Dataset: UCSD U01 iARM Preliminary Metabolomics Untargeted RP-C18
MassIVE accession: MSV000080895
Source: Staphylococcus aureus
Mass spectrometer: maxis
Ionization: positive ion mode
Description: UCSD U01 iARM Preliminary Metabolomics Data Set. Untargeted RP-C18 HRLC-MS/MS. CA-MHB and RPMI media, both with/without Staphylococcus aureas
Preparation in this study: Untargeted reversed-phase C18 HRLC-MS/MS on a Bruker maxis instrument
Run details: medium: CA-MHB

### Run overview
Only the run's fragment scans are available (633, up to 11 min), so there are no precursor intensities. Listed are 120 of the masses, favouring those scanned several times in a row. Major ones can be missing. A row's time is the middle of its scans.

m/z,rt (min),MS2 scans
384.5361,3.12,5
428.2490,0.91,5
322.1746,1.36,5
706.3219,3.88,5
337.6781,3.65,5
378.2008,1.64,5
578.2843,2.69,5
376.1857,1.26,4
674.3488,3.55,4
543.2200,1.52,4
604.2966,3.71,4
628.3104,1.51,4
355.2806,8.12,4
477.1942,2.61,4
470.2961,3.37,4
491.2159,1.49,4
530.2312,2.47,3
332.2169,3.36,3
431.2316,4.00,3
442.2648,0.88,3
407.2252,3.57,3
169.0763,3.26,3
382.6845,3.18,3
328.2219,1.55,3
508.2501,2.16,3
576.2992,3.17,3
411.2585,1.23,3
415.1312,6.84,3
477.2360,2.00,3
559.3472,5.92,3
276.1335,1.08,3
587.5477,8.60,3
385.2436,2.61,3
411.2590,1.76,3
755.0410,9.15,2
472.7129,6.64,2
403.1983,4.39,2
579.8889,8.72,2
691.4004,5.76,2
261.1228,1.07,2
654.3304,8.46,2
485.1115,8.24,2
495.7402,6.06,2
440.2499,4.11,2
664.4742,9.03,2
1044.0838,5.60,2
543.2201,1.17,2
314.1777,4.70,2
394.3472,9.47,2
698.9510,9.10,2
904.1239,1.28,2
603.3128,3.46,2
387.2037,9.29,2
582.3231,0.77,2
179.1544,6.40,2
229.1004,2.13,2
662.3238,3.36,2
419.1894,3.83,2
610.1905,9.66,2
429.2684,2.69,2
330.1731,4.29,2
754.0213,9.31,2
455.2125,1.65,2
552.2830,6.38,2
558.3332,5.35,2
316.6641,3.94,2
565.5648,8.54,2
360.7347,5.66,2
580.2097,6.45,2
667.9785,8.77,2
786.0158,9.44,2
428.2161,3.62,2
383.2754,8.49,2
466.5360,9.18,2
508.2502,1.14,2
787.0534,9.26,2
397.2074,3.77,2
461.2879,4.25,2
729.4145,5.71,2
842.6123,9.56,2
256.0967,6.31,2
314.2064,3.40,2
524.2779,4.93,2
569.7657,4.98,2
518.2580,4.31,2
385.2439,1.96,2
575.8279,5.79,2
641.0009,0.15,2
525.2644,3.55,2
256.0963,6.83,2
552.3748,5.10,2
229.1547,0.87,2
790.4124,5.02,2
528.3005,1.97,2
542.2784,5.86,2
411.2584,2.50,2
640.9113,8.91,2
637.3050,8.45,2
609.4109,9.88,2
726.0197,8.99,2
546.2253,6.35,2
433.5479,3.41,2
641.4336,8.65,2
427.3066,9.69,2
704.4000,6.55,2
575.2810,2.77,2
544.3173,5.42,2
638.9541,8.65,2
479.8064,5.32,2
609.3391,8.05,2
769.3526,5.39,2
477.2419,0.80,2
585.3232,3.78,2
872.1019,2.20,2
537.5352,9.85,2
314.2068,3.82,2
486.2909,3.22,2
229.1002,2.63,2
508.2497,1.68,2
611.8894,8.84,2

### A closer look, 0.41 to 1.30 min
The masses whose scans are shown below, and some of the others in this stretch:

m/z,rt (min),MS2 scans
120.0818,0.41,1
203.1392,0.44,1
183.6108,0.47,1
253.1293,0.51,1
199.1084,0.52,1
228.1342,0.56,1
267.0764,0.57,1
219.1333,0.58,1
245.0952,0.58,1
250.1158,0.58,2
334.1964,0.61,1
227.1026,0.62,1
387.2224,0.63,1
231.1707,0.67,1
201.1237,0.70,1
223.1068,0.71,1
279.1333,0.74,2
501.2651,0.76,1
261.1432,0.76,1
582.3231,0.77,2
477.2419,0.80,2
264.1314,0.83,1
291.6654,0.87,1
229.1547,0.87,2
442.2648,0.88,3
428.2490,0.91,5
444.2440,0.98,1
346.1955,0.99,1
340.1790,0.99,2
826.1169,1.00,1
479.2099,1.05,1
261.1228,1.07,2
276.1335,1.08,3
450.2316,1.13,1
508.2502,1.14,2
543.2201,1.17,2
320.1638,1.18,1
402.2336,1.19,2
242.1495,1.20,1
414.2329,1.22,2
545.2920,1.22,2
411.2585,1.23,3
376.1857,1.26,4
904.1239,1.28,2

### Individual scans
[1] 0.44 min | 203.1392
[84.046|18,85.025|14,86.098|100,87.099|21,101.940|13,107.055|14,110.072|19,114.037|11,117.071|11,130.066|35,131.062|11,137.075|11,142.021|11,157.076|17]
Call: Tentative composition C9H19N2O3+. This scan alone may not settle the call. Much of the strong signal is not assigned to this ion.

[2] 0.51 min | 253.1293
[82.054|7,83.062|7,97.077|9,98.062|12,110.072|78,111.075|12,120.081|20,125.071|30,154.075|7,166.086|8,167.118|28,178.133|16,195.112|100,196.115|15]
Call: Ion C11H17N4O3+, likely [M+H]+ of C11H16N4O3; structure open. This scan alone may not settle the call. Estimated probability 0.74.
Annotated peaks:
83.062 = C4H7N2+
97.077 = C5H9N2+
98.062 = C5H8NO+
110.072 = C5H8N3+
120.081 = C8H10N+
125.071 = C6H9N2O+
166.086 = C9H12NO2+ (loss of C2H5N3O)
167.118 = C9H15N2O+ (loss of C2H2N2O2)
178.133 = C10H16N3+ (loss of CHNO3)
195.112 = C10H15N2O2+ (loss of CH2N2O)
Structure candidates for C11H16N4O3 [M+H]+, most likely first:
Histidylproline, NC(Cc1c[nH]cn1)C(=O)N1CCCC1C(=O)O 8%
Pro-His, O=C(O)C(Cc1cnc[nH]1)NC(=O)C1CCCN1 3%
something else 89%

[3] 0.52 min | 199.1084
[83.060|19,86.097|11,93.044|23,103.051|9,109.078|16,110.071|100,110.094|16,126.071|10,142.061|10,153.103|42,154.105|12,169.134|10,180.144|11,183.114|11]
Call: Tentative composition C9H15N2O3+. This scan alone may not settle the call.

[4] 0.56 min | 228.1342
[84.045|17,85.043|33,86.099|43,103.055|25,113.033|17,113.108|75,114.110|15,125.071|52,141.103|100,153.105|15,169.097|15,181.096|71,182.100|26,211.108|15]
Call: Ion C10H18N3O3+, likely [M+H]+ of C10H17N3O3; structure open. This scan alone may not settle the call. Estimated probability 0.91.
Annotated peaks:
84.045 = C4H6NO+
103.055 = C8H7+
113.108 = C6H13N2+
125.071 = C6H9N2O+
141.103 = C7H13N2O+ (loss of C3H5NO2)
169.097 = C8H13N2O2+ (loss of C2H5NO)
181.096 = C9H13N2O2+ (loss of CH5NO)
211.108 = C10H15N2O3+ (loss of NH3)
Structure candidates for C10H17N3O3 [M+H]+, most likely first:
CC(C)CC1NC(=O)C(CC(N)=O)NC1=O 12%
Cordycedipeptide A, CCC(C)C1NC(=O)C(CC(N)=O)NC1=O 12%
something else 76%

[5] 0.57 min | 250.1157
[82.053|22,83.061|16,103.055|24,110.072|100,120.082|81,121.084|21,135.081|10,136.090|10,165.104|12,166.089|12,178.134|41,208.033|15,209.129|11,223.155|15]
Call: Appears at about the same time as scan 4, and together they fit one molecule, C10H17N3O3, as [M+H]+ there and [M+Na]+ here. That would make the ion C10H17N3NaO3+.
Annotated peaks:
83.061 = C4H7N2+
103.055 = C8H7+
110.072 = C5H8N3+
120.082 = C8H10N+
135.081 = C9H11O+
165.104 = C9H13N2O+ (loss of CH4NNaO2)

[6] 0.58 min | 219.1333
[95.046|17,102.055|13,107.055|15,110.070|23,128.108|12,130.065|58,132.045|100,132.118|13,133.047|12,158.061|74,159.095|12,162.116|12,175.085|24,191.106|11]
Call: Small ions: 102.055 C4H8NO2+. No confident formula. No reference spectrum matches.

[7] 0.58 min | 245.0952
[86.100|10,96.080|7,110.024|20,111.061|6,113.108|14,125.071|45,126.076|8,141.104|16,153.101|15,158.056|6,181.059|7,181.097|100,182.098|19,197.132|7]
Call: [M+H]+ of C10H16N2O3S; a weak lead is Cyclo(L-Pro-OMet), C[S+]([O-])CCC1NC(=O)C2CCCN2C1=O or something close to it. Estimated probability 0.56. Likely class: Carboxylic acids and derivatives. This scan alone may not settle the call.
Annotated peaks:
96.080 = C6H10N+
110.024 = C5H4NO2+
113.108 = C6H13N2+
125.071 = C6H9N2O+
141.104 = C7H13N2O+
181.097 = C9H13N2O2+ (loss of CH4OS)

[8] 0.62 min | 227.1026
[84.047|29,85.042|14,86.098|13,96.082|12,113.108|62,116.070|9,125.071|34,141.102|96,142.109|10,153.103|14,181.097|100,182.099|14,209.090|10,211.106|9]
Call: [M+H]+ of C10H14N2O4; a weak lead is Cyclo(Pro-Glu), O=C(O)CCC1NC(=O)C2CCCN2C1=O or something close to it. Estimated probability 0.50.
Annotated peaks:
86.098 = C5H12N+
96.082 = C6H10N+
113.108 = C6H13N2+
116.070 = C5H10NO2+
125.071 = C6H9N2O+
141.102 = C7H13N2O+ (loss of C3H2O3)
153.103 = C8H13N2O+ (loss of C2H2O3)
181.097 = C9H13N2O2+ (loss of CH2O2)
209.090 = C10H13N2O3+ (loss of H2O)
Structure candidates for C10H14N2O4 [M+H]+, most likely first:
Cyclo(Pro-Glu), O=C(O)CCC1NC(=O)C2CCCN2C1=O 30%
something else 70%

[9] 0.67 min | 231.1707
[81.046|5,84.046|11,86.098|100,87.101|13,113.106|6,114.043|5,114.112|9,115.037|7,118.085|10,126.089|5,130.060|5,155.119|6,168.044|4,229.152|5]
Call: Ion C11H23N2O3+, likely [M+H]+ of C11H22N2O3; structure open. Estimated probability 0.83.
Annotated peaks:
81.046 = C4H5N2+
84.046 = C4H6NO+
86.098 = C5H12N+
113.106 = C6H13N2+
118.085 = C5H12NO2+
155.119 = C8H15N2O+ (loss of C3H8O2)

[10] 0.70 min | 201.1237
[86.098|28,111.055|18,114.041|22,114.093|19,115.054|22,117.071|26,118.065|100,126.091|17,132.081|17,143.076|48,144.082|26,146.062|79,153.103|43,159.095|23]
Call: Losses from the precursor: C2H5NO2 to 126.091. Small ions: 86.098 C5H12N+. Possible markers: 86.098 (leucine or isoleucine immonium). No confident formula. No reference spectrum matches.

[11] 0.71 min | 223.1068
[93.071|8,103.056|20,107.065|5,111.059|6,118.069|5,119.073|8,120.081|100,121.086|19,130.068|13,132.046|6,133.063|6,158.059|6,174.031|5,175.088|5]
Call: Ion C11H15N2O3+, likely [M+H]+ of C11H14N2O3; structure open. Estimated probability 0.80.
Annotated peaks:
93.071 = C7H9+
103.056 = C8H7+
120.081 = C8H10N+
132.046 = C8H6NO+ (loss of C3H9NO2)
133.063 = C4H9N2O3+ (loss of C7H6)
158.059 = C10H8NO+
175.088 = C10H11N2O+ (loss of CH4O2)

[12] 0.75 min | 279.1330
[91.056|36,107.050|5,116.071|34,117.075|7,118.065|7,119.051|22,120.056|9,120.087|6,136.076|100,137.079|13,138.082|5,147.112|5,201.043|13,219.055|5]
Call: [M+H]+ of C14H18N2O4; probably tyrosyl-proline, NC(Cc1ccc(O)cc1)C(=O)N1CCCC1C(=O)O or a near isomer. Estimated probability 0.89.
Annotated peaks:
91.056 = C7H7+
107.050 = C7H7O+
116.071 = C5H10NO2+
118.065 = C8H8N+
119.051 = C8H7O+
136.076 = C8H10NO+
147.112 = C6H15N2O2+

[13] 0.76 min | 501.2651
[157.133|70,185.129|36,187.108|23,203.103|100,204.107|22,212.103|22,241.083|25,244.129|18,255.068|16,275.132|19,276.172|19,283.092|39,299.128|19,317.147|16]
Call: Ion C21H37N6O8+, likely [M+H]+ of C21H36N6O8; structure open. Estimated probability 0.92. Likely class: Polypeptides. This scan alone may not settle the call.
Annotated peaks:
157.133 = C8H17N2O+
185.129 = C9H17N2O2+
187.108 = C8H15N2O3+
212.103 = C9H14N3O3+
276.172 = C15H22N3O2+
317.147 = C12H21N4O6+
Structure candidates for C21H36N6O8 [M+H]+, most likely first:
CC(C)CC(NC(=O)C(C)N)C(=O)NC(CC(N)=O)C(=O)N1CCCC1C(=O)NC(CO)C(=O)O (in silico) 6%
CCC(C)C(NC(=O)C(C)N)C(=O)NC(CC(N)=O)C(=O)N1CCCC1C(=O)NC(CO)C(=O)O (in silico) 4%
something else 90%

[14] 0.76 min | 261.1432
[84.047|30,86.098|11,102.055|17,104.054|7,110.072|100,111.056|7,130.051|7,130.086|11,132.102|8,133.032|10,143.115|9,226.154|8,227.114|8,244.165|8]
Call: Tentative composition C11H21N2O5+. The call may need more than this one scan. Estimated probability 0.54.
Annotated peaks:
86.098 = C5H12N+
102.055 = C4H8NO2+
111.056 = C5H7N2O+
130.051 = C5H8NO3+
130.086 = C6H12NO2+
132.102 = C6H14NO2+

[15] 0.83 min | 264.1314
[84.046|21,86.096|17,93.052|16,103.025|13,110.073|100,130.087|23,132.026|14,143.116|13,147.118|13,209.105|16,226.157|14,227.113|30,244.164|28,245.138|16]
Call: Small ions: 86.096 C5H12N+, 84.046 C4H6NO+. Possible markers: 86.096 (leucine or isoleucine immonium), 84.046 (glutamate or glutamine fragment). No confident formula. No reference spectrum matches.

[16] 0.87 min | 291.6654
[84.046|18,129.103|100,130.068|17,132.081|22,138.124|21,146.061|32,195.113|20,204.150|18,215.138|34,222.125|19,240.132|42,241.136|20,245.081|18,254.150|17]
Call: Small ions: 84.046 C4H6NO+. Possible markers: 84.046 (glutamate or glutamine fragment). No confident formula. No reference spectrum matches.

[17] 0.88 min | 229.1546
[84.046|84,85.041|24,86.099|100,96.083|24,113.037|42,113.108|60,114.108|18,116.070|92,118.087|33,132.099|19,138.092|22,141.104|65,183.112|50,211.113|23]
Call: Ion C11H21N2O3+, likely [M+H]+ of C11H20N2O3; structure open. This scan alone may not settle the call. Estimated probability 0.73.
Annotated peaks:
84.046 = C4H6NO+
85.041 = C3H5N2O+
86.099 = C5H12N+
96.083 = C6H10N+
113.108 = C6H13N2+
116.070 = C5H10NO2+
118.087 = C5H12NO2+
138.092 = C8H12NO+ (loss of C3H9NO2)
141.104 = C7H13N2O+ (loss of C4H8O2)
183.112 = C9H15N2O2+ (loss of C2H6O)

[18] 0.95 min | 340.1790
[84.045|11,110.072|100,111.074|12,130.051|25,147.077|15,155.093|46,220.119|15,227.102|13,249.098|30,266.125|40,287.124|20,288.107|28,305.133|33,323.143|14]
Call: Reads as metal adduct ion. Estimated probability 0.62.

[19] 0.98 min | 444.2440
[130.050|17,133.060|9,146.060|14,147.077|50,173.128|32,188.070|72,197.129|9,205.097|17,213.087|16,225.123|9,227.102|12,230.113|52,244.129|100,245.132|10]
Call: Ion C19H34N5O7+, likely [M+H]+ of C19H33N5O7; structure open. Estimated probability 0.89.
Annotated peaks:
130.050 = C5H8NO3+
133.060 = C4H9N2O3+
146.060 = C9H8NO+
147.077 = C5H11N2O3+
173.128 = C8H17N2O2+
188.070 = C11H10NO2+
197.129 = C10H17N2O2+
205.097 = C11H13N2O2+
213.087 = C9H13N2O4+
225.123 = C11H17N2O3+
227.102 = C10H15N2O4+
230.113 = C9H16N3O4+

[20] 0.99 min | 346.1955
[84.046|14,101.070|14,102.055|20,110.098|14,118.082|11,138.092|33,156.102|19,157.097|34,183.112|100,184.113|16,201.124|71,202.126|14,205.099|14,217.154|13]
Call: Ion C15H28N3O6+, likely [M+H]+ of C15H27N3O6; structure open. This scan alone may not settle the call. Estimated probability 0.79.
Annotated peaks:
84.046 = C4H6NO+
101.070 = C4H9N2O+
102.055 = C4H8NO2+
110.098 = C7H12N+
138.092 = C8H12NO+
156.102 = C8H14NO2+
157.097 = C7H13N2O2+
183.112 = C9H15N2O2+
201.124 = C9H17N2O3+
217.154 = C10H21N2O3+
Structure candidates for C15H27N3O6 [M+H]+, most likely first:
Glu-Val-Val, CC(C)C(NC(=O)C(NC(=O)C(N)CCC(=O)O)C(C)C)C(=O)O 34%
something else 66%

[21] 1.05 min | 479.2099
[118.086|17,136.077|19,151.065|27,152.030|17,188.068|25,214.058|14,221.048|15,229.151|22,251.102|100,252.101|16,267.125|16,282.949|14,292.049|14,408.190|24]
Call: Tentative composition C20H32N4NaO8+. This ion alone may not settle the call. Estimated probability 0.76.
Annotated peaks:
118.086 = C5H12NO2+
136.077 = C8H10NO+
229.151 = C9H22N2NaO3+

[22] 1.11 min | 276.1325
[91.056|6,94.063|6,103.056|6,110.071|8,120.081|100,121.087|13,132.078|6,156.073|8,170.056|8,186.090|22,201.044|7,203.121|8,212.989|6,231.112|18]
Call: Tentative composition C14H18N3O3+. This scan alone may not settle the call. Estimated probability 0.83.
Annotated peaks:
91.056 = C7H7+
103.056 = C8H7+
110.071 = C5H8N3+
120.081 = C8H10N+
170.056 = C6H8N3O3+
186.090 = C7H12N3O3+ (loss of C7H6)
203.121 = C12H15N2O+ (loss of C2H3NO2)
231.112 = C13H15N2O2+ (loss of CH3NO)
Structure candidates for C14H17N3O3 [M+H]+, most likely first:
Cyclo(S-Phe-S-Gln), NC(=O)CCC1NC(=O)C(Cc2ccccc2)NC1=O 46%
something else 54%

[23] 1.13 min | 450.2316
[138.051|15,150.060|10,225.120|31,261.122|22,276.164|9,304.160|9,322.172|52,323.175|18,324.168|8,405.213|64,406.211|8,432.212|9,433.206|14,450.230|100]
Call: Ion C19H33N5NaO6+, likely [M+Na]+ of C19H33N5O6; structure open. This scan alone may not settle the call. Estimated probability 0.92.
Annotated peaks:
405.213 = C18H30N4NaO5+ (loss of CH3NO)
433.206 = C19H30N4NaO6+ (loss of NH3)
450.230 = C19H33N5NaO6+ precursor
Structure candidates for C19H33N5O6 [M+Na]+, most likely first:
CC(C)CC(NC(=O)C(C)N)C(=O)N1CCCC1C(=O)NC(CCC(N)=O)C(=O)O (in silico) 12%
CCC(C)C(NC(=O)C(C)N)C(=O)N1CCCC1C(=O)NC(CCC(N)=O)C(=O)O (in silico) 4%
something else 84%

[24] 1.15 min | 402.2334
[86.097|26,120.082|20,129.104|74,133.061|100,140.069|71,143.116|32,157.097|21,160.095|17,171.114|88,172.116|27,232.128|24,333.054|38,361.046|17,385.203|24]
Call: Ion C17H32N5O6+, likely [M+H]+ of C17H31N5O6; structure open. This scan alone may not settle the call. Estimated probability 0.90.
Annotated peaks:
86.097 = C5H12N+
120.082 = C8H10N+
129.104 = C6H13N2O+
133.061 = C4H9N2O3+
157.097 = C7H13N2O2+
171.114 = C8H15N2O2+
232.128 = C9H18N3O4+

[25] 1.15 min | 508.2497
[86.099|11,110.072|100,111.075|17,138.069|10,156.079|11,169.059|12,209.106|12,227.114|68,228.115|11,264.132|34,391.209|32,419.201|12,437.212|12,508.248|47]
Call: Ion C22H34N7O7+, likely [M+H]+ of C22H33N7O7; structure open. Estimated probability 0.87.
Annotated peaks:
110.072 = C5H8N3+
264.132 = C8H18N5O5+
391.209 = C18H27N6O4+
419.201 = C19H27N6O5+ (loss of C3H7NO2)
437.212 = C19H29N6O6+ (loss of C3H5NO)
508.248 = C22H34N7O7+ precursor
Structure candidates for C22H33N7O7 [M+H]+, most likely first:
CC(C)CC(NC(=O)CNC(=O)C1CCC(=O)N1)C(=O)NC(Cc1cnc[nH]1)C(=O)NC(C)C(=O)O (in silico) 7%
CCC(C)C(NC(=O)CNC(=O)C1CCC(=O)N1)C(=O)NC(Cc1cnc[nH]1)C(=O)NC(C)C(=O)O (in silico) 5%
something else 88%

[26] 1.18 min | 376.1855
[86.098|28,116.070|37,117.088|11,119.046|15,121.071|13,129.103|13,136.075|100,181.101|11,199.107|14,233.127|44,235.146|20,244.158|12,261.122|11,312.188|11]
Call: Ion C19H26N3O5+, likely [M+H]+ of C19H25N3O5; structure open. This scan alone may not settle the call. Estimated probability 0.90.
Annotated peaks:
86.098 = C5H12N+
116.070 = C5H10NO2+
119.046 = C3H7N2O3+
129.103 = C6H13N2O+
136.075 = C8H10NO+
181.101 = C14H13+
199.107 = C9H15N2O3+
233.127 = C13H17N2O2+
235.146 = C13H19N2O2+
261.122 = C14H17N2O3+
Structure candidates for C19H25N3O5 [M+H]+, most likely first:
Pro-Tyr-Pro, O=C(NC(Cc1ccc(O)cc1)C(=O)N1CCCC1C(=O)O)C1CCCN1 35%
Tyr-Pro-Pro, NC(Cc1ccc(O)cc1)C(=O)N1CCCC1C(=O)N1CCCC1C(=O)O 3%
something else 62%

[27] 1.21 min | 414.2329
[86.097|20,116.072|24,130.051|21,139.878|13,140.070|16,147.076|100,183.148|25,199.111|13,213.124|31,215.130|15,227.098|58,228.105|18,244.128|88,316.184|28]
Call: Ion C18H32N5O6+, likely [M+H]+ of C18H31N5O6; structure open. This scan alone may not settle the call. Estimated probability 0.81.
Annotated peaks:
86.097 = C5H12N+
116.072 = C5H10NO2+
130.051 = C5H8NO3+
199.111 = C14H15O+
213.124 = C10H17N2O3+
227.098 = C5H15N4O6+
Structure candidates for C18H31N5O6 [M+H]+, most likely first:
CCC(C)C(NC(=O)CN)C(=O)N1CCCC1C(=O)NC(CCC(N)=O)C(=O)O (in silico) 9%
CC(C)CC(NC(=O)CN)C(=O)N1CCCC1C(=O)NC(CCC(N)=O)C(=O)O (in silico) 8%
something else 83%

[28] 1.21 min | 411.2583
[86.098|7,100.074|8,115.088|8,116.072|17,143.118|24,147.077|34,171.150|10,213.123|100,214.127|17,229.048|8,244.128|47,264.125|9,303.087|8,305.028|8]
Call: [M+H]+ of C20H34N4O5; a weak lead is CC(C)C(N)C(=O)NC(C(=O)N1CCCC1C(=O)N1CCCC1C(=O)O)C(C)C or something close to it. This scan alone may not settle the call. Estimated probability 0.63.
Annotated peaks:
86.098 = C5H12N+
115.088 = C5H11N2O+
116.072 = C5H10NO2+
143.118 = C7H15N2O+
147.077 = C5H11N2O3+
171.150 = C9H19N2O+
213.123 = C10H17N2O3+
244.128 = C10H18N3O4+
264.125 = C14H18NO4+

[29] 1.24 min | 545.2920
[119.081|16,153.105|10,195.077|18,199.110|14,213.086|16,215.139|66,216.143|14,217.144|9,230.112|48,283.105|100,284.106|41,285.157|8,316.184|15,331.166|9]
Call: Ion C23H41N6O9+, likely [M+H]+ of C23H40N6O9; structure open. Estimated probability 0.90.
Annotated peaks:
119.081 = C4H11N2O2+
195.077 = C9H11N2O3+
199.110 = C9H15N2O3+
215.139 = C10H19N2O3+
Structure candidates for C23H40N6O9 [M+H]+, most likely first:
CC(C)C(NC(=O)C1CCCN1C(=O)C(NC(=O)C(CCC(N)=O)NC(=O)C(N)C(C)O)C(C)O)C(=O)O (in silico) 18%
something else 82%

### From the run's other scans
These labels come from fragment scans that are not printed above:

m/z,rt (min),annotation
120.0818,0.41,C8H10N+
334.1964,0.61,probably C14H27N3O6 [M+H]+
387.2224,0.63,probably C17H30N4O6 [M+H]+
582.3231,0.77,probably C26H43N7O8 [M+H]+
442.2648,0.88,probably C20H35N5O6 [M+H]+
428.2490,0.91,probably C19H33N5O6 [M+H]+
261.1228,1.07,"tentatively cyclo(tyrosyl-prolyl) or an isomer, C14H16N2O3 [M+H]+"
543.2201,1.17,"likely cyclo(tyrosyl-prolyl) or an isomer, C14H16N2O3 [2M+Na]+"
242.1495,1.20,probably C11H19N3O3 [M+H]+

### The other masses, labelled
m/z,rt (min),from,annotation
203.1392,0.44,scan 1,tentatively C9H19N2O3+ (the spectrum may be mixed)
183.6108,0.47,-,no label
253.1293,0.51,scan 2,probably C11H16N4O3 [M+H]+
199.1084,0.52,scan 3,tentatively C9H15N2O3+
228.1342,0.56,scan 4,probably C10H17N3O3 [M+H]+
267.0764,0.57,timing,probably [M+Na]+ of the molecule that gives 245.0952 (tentatively Cyclo(L-Pro-OMet) or an isomer)
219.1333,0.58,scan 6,no label
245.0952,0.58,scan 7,"tentatively Cyclo(L-Pro-OMet) or an isomer, C10H16N2O3S [M+H]+"
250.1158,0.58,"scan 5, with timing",probably [M+Na]+ of the molecule that gives 228.1342 (C10H17N3O3)
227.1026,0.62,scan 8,"tentatively Cyclo(Pro-Glu) or an isomer, C10H14N2O4 [M+H]+"
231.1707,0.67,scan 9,probably C11H22N2O3 [M+H]+
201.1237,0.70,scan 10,no label
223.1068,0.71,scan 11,probably C11H14N2O3 [M+H]+
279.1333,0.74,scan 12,"likely tyrosyl-proline or an isomer, C14H18N2O4 [M+H]+"
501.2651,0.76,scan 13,probably C21H36N6O8 [M+H]+
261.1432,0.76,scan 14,tentatively C11H21N2O5+
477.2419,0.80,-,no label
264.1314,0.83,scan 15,no label
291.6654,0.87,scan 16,no label
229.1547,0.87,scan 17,probably C11H20N2O3 [M+H]+
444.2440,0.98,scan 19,probably C19H33N5O7 [M+H]+
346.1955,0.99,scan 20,probably C15H27N3O6 [M+H]+
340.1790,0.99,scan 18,probably a metal adduct ion
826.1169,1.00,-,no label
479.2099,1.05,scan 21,tentatively C20H32N4NaO8+
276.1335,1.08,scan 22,tentatively C14H18N3O3+
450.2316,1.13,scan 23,probably C19H33N5O6 [M+Na]+
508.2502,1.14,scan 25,probably C22H33N7O7 [M+H]+
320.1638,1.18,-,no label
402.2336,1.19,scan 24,probably C17H31N5O6 [M+H]+
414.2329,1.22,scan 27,probably C18H31N5O6 [M+H]+
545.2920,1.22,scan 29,probably C23H40N6O9 [M+H]+
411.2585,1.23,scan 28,"tentatively CC(C)C(N)C(=O)NC(C(=O)N1CCCC1C(=O)N1CCCC1C(=O)O)C(C)C or an isomer, C20H34N4O5 [M+H]+"
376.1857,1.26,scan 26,probably C19H25N3O5 [M+H]+
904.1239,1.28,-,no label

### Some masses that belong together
- At 0.56 min, 2 masses probably come from one molecule, C10H17N3O3: 228.1342 [M+H]+ and 250.1158 [M+Na]+.
- At 0.58 min, 2 masses probably come from one molecule, tentatively Cyclo(L-Pro-OMet) or an isomer (C10H16N2O3S): 245.0952 [M+H]+ and 267.0764 [M+Na]+.